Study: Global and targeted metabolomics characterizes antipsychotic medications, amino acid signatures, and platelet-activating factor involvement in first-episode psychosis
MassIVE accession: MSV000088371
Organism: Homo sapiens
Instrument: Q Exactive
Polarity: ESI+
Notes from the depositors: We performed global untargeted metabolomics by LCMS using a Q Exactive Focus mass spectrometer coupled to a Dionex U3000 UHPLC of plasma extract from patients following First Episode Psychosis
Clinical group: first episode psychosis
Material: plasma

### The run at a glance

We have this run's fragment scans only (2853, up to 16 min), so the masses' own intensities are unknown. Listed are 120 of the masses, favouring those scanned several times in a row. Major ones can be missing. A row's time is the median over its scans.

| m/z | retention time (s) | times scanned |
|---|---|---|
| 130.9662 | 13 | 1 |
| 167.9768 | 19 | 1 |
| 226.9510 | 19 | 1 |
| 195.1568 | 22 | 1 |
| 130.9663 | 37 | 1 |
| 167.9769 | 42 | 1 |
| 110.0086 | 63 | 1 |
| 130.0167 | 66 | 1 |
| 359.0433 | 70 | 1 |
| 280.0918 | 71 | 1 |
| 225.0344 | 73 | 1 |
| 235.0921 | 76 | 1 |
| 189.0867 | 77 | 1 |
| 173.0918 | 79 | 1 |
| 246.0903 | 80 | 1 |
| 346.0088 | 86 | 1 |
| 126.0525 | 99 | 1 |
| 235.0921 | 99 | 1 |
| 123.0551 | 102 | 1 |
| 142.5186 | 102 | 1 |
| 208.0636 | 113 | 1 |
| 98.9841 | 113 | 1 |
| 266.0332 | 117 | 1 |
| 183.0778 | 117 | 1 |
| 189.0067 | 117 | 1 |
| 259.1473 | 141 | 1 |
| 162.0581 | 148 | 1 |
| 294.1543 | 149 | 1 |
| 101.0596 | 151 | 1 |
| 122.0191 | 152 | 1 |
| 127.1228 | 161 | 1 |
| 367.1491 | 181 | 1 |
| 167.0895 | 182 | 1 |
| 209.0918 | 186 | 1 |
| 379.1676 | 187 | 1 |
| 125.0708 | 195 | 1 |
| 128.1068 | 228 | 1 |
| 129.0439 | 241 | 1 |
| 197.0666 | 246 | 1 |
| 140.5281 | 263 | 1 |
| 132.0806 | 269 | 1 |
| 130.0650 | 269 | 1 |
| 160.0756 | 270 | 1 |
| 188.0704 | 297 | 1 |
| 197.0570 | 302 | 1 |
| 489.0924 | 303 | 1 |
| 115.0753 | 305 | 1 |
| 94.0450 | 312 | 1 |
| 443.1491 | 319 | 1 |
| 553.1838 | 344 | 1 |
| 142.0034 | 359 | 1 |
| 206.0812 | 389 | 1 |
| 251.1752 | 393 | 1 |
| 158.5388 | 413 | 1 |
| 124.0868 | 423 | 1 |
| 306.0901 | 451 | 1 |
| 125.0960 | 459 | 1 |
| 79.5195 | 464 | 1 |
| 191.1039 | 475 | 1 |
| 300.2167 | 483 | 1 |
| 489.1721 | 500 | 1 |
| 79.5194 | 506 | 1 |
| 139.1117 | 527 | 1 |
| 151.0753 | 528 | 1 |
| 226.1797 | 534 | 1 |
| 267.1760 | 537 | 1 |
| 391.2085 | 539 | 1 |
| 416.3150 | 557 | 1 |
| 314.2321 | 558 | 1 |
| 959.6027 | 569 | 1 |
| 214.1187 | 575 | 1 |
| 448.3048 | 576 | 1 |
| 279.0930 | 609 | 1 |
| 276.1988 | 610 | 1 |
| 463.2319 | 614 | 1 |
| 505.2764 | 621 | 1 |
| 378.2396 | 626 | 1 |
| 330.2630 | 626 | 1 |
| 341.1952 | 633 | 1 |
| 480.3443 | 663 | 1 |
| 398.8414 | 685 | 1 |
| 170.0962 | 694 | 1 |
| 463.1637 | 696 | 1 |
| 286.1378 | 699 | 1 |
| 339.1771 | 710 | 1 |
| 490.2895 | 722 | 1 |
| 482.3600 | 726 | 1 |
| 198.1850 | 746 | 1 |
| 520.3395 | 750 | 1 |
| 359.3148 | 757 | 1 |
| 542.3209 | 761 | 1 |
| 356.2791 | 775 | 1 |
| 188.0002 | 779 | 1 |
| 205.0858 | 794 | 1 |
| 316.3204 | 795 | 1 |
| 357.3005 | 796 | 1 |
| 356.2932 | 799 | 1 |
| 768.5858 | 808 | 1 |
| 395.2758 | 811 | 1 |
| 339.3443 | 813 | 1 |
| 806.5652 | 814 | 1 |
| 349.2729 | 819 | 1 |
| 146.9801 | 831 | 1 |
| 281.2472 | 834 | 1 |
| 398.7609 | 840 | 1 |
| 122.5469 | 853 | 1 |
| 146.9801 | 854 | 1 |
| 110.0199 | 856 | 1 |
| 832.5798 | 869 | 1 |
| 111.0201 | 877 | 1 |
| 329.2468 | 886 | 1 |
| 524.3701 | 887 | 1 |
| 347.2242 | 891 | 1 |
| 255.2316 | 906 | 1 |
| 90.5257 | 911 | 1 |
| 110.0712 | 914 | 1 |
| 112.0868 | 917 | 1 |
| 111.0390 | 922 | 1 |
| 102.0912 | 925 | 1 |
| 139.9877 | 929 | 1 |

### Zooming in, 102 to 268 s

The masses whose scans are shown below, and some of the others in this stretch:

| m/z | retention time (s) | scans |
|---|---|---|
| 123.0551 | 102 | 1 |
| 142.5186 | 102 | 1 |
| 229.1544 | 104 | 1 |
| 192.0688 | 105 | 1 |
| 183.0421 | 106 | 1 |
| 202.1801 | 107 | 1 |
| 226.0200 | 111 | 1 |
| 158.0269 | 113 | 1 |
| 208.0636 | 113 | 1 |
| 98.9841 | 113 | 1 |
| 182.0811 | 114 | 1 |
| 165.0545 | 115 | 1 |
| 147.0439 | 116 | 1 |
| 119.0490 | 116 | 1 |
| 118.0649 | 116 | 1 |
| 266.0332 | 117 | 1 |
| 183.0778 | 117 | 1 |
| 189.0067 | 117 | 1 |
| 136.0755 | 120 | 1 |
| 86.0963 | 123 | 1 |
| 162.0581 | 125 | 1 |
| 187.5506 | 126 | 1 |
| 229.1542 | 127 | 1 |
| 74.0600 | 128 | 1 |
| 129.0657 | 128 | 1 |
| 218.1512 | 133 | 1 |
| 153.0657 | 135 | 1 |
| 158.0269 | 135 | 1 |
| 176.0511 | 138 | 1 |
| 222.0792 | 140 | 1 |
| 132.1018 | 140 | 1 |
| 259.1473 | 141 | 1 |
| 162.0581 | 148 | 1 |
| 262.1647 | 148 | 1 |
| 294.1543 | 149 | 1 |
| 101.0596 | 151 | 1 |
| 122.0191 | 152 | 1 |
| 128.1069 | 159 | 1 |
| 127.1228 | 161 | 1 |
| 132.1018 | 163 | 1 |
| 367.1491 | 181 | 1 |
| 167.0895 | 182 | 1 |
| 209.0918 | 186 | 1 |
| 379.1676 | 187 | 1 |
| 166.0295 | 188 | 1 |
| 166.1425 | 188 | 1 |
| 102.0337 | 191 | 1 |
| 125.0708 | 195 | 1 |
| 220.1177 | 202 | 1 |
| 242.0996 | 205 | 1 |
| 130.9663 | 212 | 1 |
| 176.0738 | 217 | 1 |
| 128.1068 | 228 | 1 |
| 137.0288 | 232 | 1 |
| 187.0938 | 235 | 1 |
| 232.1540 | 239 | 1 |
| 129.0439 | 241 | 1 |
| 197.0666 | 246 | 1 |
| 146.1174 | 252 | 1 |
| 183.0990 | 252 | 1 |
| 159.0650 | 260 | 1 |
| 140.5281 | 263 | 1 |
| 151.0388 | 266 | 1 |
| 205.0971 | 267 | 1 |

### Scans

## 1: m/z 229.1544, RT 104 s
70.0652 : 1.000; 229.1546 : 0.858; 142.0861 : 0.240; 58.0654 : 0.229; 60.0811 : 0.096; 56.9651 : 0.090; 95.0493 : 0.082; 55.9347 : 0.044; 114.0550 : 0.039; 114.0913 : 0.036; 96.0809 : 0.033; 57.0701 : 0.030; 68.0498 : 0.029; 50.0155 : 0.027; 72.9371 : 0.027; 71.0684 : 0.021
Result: The ion is C11H21N2O3+.
Assigned peaks:
58.0654 C3H8N+
60.0811 C3H10N+
70.0652 C4H8N+
95.0493 C6H7O+
142.0861 C7H12NO2+ loss of C4H9NO
229.1546 C11H21N2O3+ (precursor)

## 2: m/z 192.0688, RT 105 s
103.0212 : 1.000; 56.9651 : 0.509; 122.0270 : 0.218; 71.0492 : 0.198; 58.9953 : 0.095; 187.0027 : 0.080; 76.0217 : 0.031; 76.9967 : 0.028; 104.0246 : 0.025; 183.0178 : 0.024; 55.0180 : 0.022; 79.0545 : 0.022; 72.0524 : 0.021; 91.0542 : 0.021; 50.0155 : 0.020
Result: Likely formula C7H13NO3S ([M+H]+, ion C7H14NO3S+).
Chance of each structure for C7H13NO3S [M+H]+:
20% CC(=O)CCSCC(N)C(=O)O (in silico)
3% NC(CSCC=CCO)C(=O)O (in silico)
77% none of these
Assigned peaks:
58.9953 C2H3S+
71.0492 C4H7O+
103.0212 C4H7OS+ loss of C3H7NO2
122.0270 C3H8NO2S+ loss of C4H6O

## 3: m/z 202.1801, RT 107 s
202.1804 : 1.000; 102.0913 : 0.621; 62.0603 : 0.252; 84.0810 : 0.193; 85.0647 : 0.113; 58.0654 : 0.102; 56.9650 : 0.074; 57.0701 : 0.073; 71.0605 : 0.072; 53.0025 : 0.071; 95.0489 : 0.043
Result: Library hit: 4-Hydroxy-1-(2-hydroxyethyl)-2,2,6,6-tetramethylpiperidine; C11H23NO2; [M+H]+; CC1(C)CC(O)CC(C)(C)N1CCO.
Assigned peaks:
57.0701 C4H9+
58.0654 C3H8N+
62.0603 C2H8NO+
84.0810 C5H10N+ tetrahydropyridinium (piperidine type)
85.0647 C5H9O+
102.0913 C5H12NO+
202.1804 C11H24NO2+ (precursor)

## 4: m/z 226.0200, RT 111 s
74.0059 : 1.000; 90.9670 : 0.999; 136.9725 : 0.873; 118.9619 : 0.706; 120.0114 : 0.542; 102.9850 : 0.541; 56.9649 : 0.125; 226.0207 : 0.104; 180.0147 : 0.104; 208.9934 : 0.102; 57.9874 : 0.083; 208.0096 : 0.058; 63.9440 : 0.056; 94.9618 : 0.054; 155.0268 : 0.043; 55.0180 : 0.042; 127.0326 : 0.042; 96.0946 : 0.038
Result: Likely formula C6H11NO4S2 ([M+H]+, ion C6H12NO4S2+).
Chance of each structure for C6H11NO4S2 [M+H]+:
21% 2-amino-3-(2-carboxyethyldisulfanyl)propanoic acid, NC(CSSCCC(=O)O)C(=O)O (in silico)
4% 2-amino-3-(1-carboxyethyldisulfanyl)propanoic acid, CC(SSCC(N)C(=O)O)C(=O)O
75% none of these
Assigned peaks:
55.0180 C3H3O+
74.0059 C2H4NS+
90.9670 C2H3S2+
94.9618 CH3OS2+
102.9850 C3H3O2S+
118.9619 C3H3OS2+
120.0114 C3H6NO2S+
136.9725 C3H5O2S2+ loss of C3H7NO2
180.0147 C5H10NO2S2+ loss of CH2O2
208.0096 C6H10NO3S2+ loss of H2O
208.9934 C6H9O4S2+ loss of NH3
226.0207 C6H12NO4S2+ (precursor)

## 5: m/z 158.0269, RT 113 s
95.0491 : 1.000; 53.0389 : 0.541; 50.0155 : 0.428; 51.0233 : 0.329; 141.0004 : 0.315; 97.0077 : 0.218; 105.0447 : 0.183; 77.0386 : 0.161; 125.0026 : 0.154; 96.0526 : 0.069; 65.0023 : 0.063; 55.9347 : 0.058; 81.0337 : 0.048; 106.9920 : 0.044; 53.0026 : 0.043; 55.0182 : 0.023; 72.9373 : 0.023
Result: Level 3: C6H7NO2S | [M+H]+ | Benzenesulfonamide or isomer | O=S(N)(=O)c1ccccc1.
Assigned peaks:
50.0155 C4H2+•
51.0233 C4H3+
53.0389 C4H5+
55.0182 C3H3O+
65.0023 C4HO+ loss of C2H7NOS
77.0386 C6H5+ loss of H3NO2S
81.0337 C5H5O+ loss of CH3NOS
95.0491 C6H7O+ loss of HNOS

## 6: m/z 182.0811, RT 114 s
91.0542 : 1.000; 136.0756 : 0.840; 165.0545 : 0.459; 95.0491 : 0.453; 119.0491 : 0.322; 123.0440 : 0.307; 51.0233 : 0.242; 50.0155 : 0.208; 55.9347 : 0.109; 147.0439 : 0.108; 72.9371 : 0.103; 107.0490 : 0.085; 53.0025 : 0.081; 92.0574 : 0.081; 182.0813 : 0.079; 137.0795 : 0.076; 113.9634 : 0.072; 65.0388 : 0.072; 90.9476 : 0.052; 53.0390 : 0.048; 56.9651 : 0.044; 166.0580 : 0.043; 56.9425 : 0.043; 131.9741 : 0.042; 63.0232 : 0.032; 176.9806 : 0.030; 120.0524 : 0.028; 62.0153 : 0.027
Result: C9H11NO3, [M+H]+: Tyrosine or an isomer (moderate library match). c1(O)ccc(CC(N)C(=O)O)cc1.
Assigned peaks:
65.0388 C5H5+
91.0542 C7H7+ loss of C2H5NO3
95.0491 C6H7O+ loss of C3H5NO2
107.0490 C7H7O+ loss of C2H5NO2
119.0491 C8H7O+ loss of CH5NO2
123.0440 C7H7O2+ loss of C2H5NO
136.0756 C8H10NO+ loss of CH2O2
147.0439 C9H7O2+ loss of H2O + NH3
165.0545 C9H9O3+ loss of NH3
182.0813 C9H12NO3+ (precursor)

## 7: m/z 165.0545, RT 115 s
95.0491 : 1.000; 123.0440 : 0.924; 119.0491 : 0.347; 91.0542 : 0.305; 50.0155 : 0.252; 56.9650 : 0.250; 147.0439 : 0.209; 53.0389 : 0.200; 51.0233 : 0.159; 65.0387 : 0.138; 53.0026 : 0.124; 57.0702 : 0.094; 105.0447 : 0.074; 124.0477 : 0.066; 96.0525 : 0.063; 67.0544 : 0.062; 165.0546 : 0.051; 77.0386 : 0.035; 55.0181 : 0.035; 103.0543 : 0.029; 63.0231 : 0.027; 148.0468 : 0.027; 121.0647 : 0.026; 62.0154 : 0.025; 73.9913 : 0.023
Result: Elutes with scan 6, and together they fit one molecule, C9H11NO3, as [M+H]+ there and [M+H-NH3]+ here. That would make the ion C9H9O3+.
Assigned peaks:
50.0155 C4H2+•
51.0233 C4H3+
53.0026 C3HO+
53.0389 C4H5+
65.0387 C5H5+
67.0544 C5H7+ loss of C4H2O3
91.0542 C7H7+ loss of C2H2O3
95.0491 C6H7O+ loss of C3H2O2
119.0491 C8H7O+ loss of CH2O2
123.0440 C7H7O2+ loss of C2H2O
147.0439 C9H7O2+ loss of H2O
165.0546 C9H9O3+ (precursor)

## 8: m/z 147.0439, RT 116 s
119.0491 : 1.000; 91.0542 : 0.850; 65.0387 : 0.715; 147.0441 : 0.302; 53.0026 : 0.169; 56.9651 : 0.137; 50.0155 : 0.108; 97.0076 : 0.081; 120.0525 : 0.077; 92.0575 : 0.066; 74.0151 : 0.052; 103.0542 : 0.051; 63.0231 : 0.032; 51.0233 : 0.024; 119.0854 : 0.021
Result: The ion is C9H7O2+.
Assigned peaks:
50.0155 C4H2+•
53.0026 C3HO+ loss of C6H6O
65.0387 C5H5+ loss of C4H2O2
91.0542 C7H7+ loss of C2O2
103.0542 C8H7+ loss of CO2
119.0491 C8H7O+ loss of CO
147.0441 C9H7O2+ (precursor)

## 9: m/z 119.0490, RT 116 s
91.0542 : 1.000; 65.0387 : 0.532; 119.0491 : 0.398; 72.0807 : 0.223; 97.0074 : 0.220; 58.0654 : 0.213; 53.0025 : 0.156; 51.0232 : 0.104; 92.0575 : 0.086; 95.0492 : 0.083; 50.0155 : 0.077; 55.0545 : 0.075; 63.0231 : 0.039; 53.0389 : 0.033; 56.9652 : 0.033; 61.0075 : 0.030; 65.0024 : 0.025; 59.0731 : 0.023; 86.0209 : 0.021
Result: The ion is C8H7O+. May be an in-source fragment.
Assigned peaks:
51.0232 C4H3+ loss of C4H4O
53.0025 C3HO+ loss of C5H6
65.0387 C5H5+ loss of C3H2O
91.0542 C7H7+ loss of CO
119.0491 C8H7O+ (precursor)

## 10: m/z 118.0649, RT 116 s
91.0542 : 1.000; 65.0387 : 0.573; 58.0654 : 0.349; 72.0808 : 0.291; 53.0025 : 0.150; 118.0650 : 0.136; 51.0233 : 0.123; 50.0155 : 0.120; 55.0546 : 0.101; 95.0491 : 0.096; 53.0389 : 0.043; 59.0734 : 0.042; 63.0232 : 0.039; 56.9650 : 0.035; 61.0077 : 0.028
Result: The ion is C8H8N+.
Assigned peaks:
50.0155 C4H2+•
51.0233 C4H3+ loss of C4H5N
53.0389 C4H5+ loss of C4H3N
65.0387 C5H5+ loss of C3H3N
91.0542 C7H7+ loss of HCN
118.0650 C8H8N+ (precursor)

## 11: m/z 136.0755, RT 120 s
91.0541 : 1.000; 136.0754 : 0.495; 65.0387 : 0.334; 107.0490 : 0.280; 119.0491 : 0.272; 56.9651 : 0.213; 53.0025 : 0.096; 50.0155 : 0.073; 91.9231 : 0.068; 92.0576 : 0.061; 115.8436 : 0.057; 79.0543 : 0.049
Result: The ion is C8H10NO+.
Assigned peaks:
53.0025 C3HO+ loss of C5H9N
65.0387 C5H5+ loss of C3H5NO
79.0543 C6H7+ loss of C2H3NO
91.0541 C7H7+ loss of CH3NO
107.0490 C7H7O+ loss of CH3N
119.0491 C8H7O+ loss of NH3
136.0754 C8H10NO+ (precursor)

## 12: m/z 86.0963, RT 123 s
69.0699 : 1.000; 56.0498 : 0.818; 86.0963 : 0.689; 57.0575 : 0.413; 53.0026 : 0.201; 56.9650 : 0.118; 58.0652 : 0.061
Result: The ion is C5H12N+.
Assigned peaks:
56.0498 C3H6N+ loss of C2H6
58.0652 C3H8N+ loss of C2H4
69.0699 C5H9+ loss of NH3
86.0963 C5H12N+ (precursor)

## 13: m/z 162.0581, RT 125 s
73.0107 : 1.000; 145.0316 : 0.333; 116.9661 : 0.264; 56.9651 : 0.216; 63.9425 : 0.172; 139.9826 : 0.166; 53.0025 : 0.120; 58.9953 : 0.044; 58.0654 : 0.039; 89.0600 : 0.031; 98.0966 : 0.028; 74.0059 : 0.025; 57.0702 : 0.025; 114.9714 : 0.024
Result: The ion is C6H12NO2S+.
Assigned peaks:
53.0025 C3HO+
58.9953 C2H3S+
73.0107 C3H5S+ loss of C3H7NO2
145.0316 C6H9O2S+ loss of NH3

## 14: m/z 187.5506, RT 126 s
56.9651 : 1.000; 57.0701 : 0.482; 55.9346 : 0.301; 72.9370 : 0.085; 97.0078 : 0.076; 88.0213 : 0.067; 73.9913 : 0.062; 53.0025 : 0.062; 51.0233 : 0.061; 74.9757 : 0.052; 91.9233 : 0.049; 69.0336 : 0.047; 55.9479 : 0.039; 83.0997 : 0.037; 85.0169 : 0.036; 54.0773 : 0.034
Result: No confident formula. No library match.

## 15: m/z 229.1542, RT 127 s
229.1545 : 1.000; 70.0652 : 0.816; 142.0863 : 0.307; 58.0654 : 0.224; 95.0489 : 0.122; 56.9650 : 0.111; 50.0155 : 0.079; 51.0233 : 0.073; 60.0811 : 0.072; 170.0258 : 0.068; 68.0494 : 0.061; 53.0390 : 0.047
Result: The ion is C11H21N2O3+. Likely class: Carboxylic acids and derivatives.
Assigned peaks:
51.0233 C4H3+
53.0390 C4H5+
58.0654 C3H8N+
60.0811 C3H10N+
68.0494 C4H6N+
70.0652 C4H8N+
95.0489 C6H7O+
142.0863 C7H12NO2+ loss of C4H9NO
229.1545 C11H21N2O3+ (precursor)

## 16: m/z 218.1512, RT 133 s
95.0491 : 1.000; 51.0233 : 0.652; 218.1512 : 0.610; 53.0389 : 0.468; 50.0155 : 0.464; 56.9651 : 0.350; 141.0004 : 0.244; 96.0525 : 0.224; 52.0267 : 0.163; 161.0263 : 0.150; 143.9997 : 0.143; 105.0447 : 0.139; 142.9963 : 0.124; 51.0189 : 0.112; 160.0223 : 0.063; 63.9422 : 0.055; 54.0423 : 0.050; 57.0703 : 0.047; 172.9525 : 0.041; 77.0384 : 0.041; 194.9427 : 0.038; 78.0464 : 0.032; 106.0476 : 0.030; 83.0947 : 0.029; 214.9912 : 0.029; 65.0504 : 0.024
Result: The ion is C12H21NNaO+. This ion alone may not settle the call.
Assigned peaks:
50.0155 C4H2+•
51.0233 C4H3+
53.0389 C4H5+
57.0703 C4H9+
77.0384 C6H5+
95.0491 C6H7O+
218.1512 C12H21NNaO+ (precursor)

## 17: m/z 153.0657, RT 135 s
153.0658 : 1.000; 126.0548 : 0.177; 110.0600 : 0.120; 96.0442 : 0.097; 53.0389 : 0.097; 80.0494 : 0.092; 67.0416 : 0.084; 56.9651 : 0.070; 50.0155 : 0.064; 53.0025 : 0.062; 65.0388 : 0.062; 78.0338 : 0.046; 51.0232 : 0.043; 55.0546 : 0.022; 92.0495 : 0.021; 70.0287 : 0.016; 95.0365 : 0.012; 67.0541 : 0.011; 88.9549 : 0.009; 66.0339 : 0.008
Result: Best structure, with high confidence: N1-Methyl-2-pyridone-5-carboxamide, Cn1cc(C(N)=O)ccc1=O (C7H8N2O2, [M+H]+).
Chance of each structure for C7H8N2O2 [M+H]+:
92% N1-Methyl-2-pyridone-5-carboxamide, Cn1cc(C(N)=O)ccc1=O
8% none of these
Assigned peaks:
50.0155 C4H2+•
51.0232 C4H3+
53.0025 C3HO+
53.0389 C4H5+
55.0546 C4H7+ loss of C3H2N2O2
65.0388 C5H5+ loss of C2H4N2O2
66.0339 C4H4N+ loss of C3H5NO2
67.0541 C5H7+ loss of C2H2N2O2
70.0287 C3H4NO+ loss of C4H5NO
78.0338 C5H4N+ loss of C2H5NO2
80.0494 C5H6N+ loss of C2H3NO2
92.0495 C6H6N+ loss of CH3NO2
96.0442 C5H6NO+ loss of C2H3NO
110.0600 C6H8NO+ loss of HNCO
126.0548 C6H8NO2+ loss of HCN
153.0658 C7H9N2O2+ (precursor)

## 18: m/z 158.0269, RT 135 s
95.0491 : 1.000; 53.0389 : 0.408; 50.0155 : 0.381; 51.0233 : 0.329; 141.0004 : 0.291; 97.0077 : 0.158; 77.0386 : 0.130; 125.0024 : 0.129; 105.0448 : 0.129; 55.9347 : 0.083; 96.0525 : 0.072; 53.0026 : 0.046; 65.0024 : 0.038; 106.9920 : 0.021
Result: Formula C6H7NO2S, ion [M+H]+. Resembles Benzenesulfonamide (NS(=O)(=O)c1ccccc1) but not peak for peak; possibly an isomer.
Assigned peaks:
50.0155 C4H2+•
51.0233 C4H3+
53.0389 C4H5+
65.0024 C4HO+ loss of C2H7NOS
77.0386 C6H5+ loss of H3NO2S
95.0491 C6H7O+ loss of HNOS

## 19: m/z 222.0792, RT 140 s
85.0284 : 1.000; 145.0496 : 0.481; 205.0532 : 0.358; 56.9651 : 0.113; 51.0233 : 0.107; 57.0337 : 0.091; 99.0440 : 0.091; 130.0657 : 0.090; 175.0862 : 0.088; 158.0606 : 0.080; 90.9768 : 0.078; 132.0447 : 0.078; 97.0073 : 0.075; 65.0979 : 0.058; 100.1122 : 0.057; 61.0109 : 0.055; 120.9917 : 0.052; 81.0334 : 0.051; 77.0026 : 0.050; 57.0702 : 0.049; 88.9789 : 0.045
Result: Ion formula probably C8H16NO4S+.
Assigned peaks:
51.0233 C4H3+
57.0337 C3H5O+
57.0702 C4H9+
61.0109 C2H5S+
81.0334 C5H5O+
85.0284 C4H5O2+
99.0440 C5H7O2+
100.1122 C6H14N+
132.0447 C8H6NO+
145.0496 C6H9O4+ loss of C2H7NS
205.0532 C8H13O4S+ loss of NH3

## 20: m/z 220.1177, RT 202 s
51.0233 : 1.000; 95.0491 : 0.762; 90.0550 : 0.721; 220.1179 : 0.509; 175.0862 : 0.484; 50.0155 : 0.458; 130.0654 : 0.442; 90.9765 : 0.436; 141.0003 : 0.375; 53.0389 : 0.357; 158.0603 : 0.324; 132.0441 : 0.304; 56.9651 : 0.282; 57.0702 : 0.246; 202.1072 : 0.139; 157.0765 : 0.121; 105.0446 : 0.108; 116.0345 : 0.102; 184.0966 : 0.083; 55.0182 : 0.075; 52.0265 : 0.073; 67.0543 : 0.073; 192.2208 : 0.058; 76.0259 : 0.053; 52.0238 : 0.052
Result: [M+H]+ of C9H17NO5, probably pantothenic acid, CC(C)(CO)C(O)C(=O)NCCC(=O)O.
Chance of each structure for C9H17NO5 [M+H]+:
74% pantothenic acid, CC(C)(CO)C(O)C(=O)NCCC(=O)O
7% CC(C)(CO)C(O)C(=O)OCCC(N)=O
4% 3-[(2,5-dihydroxy-4-methylpentanoyl)amino]propanoic acid, CC(CO)CC(O)C(=O)NCCC(=O)O
3% 3-[(2,4-dihydroxy-4-methylpentanoyl)amino]propanoic acid, CC(C)(O)CC(O)C(=O)NCCC(=O)O
12% none of these
Assigned peaks:
50.0155 C4H2+•
51.0233 C4H3+
53.0389 C4H5+
55.0182 C3H3O+
57.0702 C4H9+
67.0543 C5H7+
90.0550 C3H8NO2+
95.0491 C6H7O+
116.0345 C4H6NO3+ (piece *C(=O)NCCC(=O)O)
130.0654 C9H8N+
132.0441 C8H6NO+
184.0966 C9H14NO3+ loss of 2 H2O
202.1072 C9H16NO4+ loss of H2O
220.1179 C9H18NO5+ (precursor)

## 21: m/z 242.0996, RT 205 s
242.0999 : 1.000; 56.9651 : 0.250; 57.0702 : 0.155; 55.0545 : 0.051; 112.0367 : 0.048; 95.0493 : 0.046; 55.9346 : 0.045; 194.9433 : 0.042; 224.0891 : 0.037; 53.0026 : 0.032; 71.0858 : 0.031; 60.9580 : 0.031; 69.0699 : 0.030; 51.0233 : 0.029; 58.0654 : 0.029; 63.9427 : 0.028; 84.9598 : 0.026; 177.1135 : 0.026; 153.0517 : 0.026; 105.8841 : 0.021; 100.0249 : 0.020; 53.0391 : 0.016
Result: Comes out with scan 20, and together they fit one molecule, C9H17NO5, as [M+H]+ there and [M+Na]+ here. So this ion is probably C9H17NNaO5+.
Assigned peaks:
51.0233 C4H3+
53.0026 C3HO+
53.0391 C4H5+
55.0545 C4H7+
57.0702 C4H9+
58.0654 C3H8N+
69.0699 C5H9+
71.0858 C5H11+
95.0493 C6H7O+
112.0367 C3H7NNaO2+
153.0517 C6H10NaO3+ loss of C3H7NO2
224.0891 C9H15NNaO4+ loss of H2O
242.0999 C9H17NNaO5+ (precursor)

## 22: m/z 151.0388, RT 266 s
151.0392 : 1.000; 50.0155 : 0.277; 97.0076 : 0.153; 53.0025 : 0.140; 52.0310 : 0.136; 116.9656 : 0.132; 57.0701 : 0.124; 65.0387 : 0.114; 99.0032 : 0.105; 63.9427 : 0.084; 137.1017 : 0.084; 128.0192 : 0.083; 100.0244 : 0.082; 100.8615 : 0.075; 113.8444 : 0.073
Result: Ion formula probably C8H7O3+.

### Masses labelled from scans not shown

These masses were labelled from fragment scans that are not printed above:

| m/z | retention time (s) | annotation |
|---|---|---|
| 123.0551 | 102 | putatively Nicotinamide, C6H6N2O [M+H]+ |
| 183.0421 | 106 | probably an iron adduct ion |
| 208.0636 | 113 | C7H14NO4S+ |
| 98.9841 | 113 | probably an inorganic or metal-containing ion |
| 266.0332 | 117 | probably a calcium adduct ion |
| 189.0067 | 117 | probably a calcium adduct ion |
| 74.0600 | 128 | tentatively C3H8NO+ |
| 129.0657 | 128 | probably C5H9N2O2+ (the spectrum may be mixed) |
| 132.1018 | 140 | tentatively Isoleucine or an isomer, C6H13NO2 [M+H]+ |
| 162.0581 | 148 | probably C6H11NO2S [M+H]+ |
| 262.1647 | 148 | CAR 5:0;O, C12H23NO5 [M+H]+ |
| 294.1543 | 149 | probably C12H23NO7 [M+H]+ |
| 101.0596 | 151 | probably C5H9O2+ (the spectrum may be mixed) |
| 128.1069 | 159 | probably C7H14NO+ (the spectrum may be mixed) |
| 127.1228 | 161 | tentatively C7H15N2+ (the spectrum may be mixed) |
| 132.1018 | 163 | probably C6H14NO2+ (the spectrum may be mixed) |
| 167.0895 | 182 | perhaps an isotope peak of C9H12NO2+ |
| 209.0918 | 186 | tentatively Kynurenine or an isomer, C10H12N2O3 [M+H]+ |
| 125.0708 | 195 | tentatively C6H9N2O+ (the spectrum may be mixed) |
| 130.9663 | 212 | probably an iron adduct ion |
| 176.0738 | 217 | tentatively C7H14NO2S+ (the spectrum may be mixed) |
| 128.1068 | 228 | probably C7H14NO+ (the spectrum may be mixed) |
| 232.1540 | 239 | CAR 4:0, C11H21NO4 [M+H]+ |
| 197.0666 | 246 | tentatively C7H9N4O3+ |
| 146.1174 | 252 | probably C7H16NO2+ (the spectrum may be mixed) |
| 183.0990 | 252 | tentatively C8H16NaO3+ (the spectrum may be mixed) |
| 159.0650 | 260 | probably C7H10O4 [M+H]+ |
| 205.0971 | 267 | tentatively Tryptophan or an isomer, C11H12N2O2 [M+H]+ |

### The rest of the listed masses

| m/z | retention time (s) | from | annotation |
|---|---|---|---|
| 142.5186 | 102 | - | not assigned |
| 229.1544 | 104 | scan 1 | C11H21N2O3+ |
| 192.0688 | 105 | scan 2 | probably C7H13NO3S [M+H]+ |
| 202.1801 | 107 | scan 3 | putatively 4-Hydroxy-1-(2-hydroxyethyl)-2,2,6,6-tetramethylpiperidine, C11H23NO2 [M+H]+, usually a lab contaminant |
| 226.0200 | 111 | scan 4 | probably C6H11NO4S2 [M+H]+ |
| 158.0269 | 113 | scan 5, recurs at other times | tentatively Benzenesulfonamide or an isomer, C6H7NO2S [M+H]+ (perhaps background, or a peak's tail) |
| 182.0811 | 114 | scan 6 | tentatively Tyrosine or an isomer, C9H11NO3 [M+H]+ |
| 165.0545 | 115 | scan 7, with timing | probably [M+H-NH3]+ of the molecule that gives 182.0811 (tentatively Tyrosine or an isomer) |
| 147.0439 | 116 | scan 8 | C9H7O2+ |
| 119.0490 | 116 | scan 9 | C8H7O+ |
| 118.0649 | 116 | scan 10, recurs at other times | C8H8N+ (perhaps background, or a peak's tail) |
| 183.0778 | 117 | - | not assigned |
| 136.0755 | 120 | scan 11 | C8H10NO+ |
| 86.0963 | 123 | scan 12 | C5H12N+ |
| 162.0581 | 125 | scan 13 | C6H12NO2S+ |
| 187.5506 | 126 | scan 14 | not assigned |
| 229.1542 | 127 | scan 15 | C11H21N2O3+ |
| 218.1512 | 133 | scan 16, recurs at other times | probably C12H21NNaO+ (perhaps background, or a peak's tail) |
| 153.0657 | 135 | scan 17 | N1-Methyl-2-pyridone-5-carboxamide, C7H8N2O2 [M+H]+ |
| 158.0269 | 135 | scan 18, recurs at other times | tentatively Benzenesulfonamide or an isomer, C6H7NO2S [M+H]+ (perhaps background, or a peak's tail) |
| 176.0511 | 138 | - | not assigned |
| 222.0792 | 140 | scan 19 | tentatively C8H16NO4S+ |
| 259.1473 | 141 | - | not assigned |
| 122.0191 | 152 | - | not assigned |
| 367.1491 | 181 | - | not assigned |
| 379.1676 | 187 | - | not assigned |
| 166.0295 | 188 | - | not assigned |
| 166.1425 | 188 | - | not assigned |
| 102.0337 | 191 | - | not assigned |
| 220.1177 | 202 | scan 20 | likely pantothenic acid, C9H17NO5 [M+H]+ |
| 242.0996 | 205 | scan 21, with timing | probably [M+Na]+ of the molecule that gives 220.1177 (likely pantothenic acid) |
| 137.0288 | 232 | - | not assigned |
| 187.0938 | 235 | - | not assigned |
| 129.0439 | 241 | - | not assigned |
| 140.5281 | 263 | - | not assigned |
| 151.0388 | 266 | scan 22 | tentatively C8H7O3+ |

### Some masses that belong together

- At 114 s, 2 masses probably come from one molecule, tentatively Tyrosine or an isomer (C9H11NO3): 182.0811 [M+H]+ and 165.0545 [M+H-NH3]+.
- At 202 s, 2 masses probably come from one molecule, likely pantothenic acid (C9H17NO5): 220.1177 [M+H]+ and 242.0996 [M+Na]+.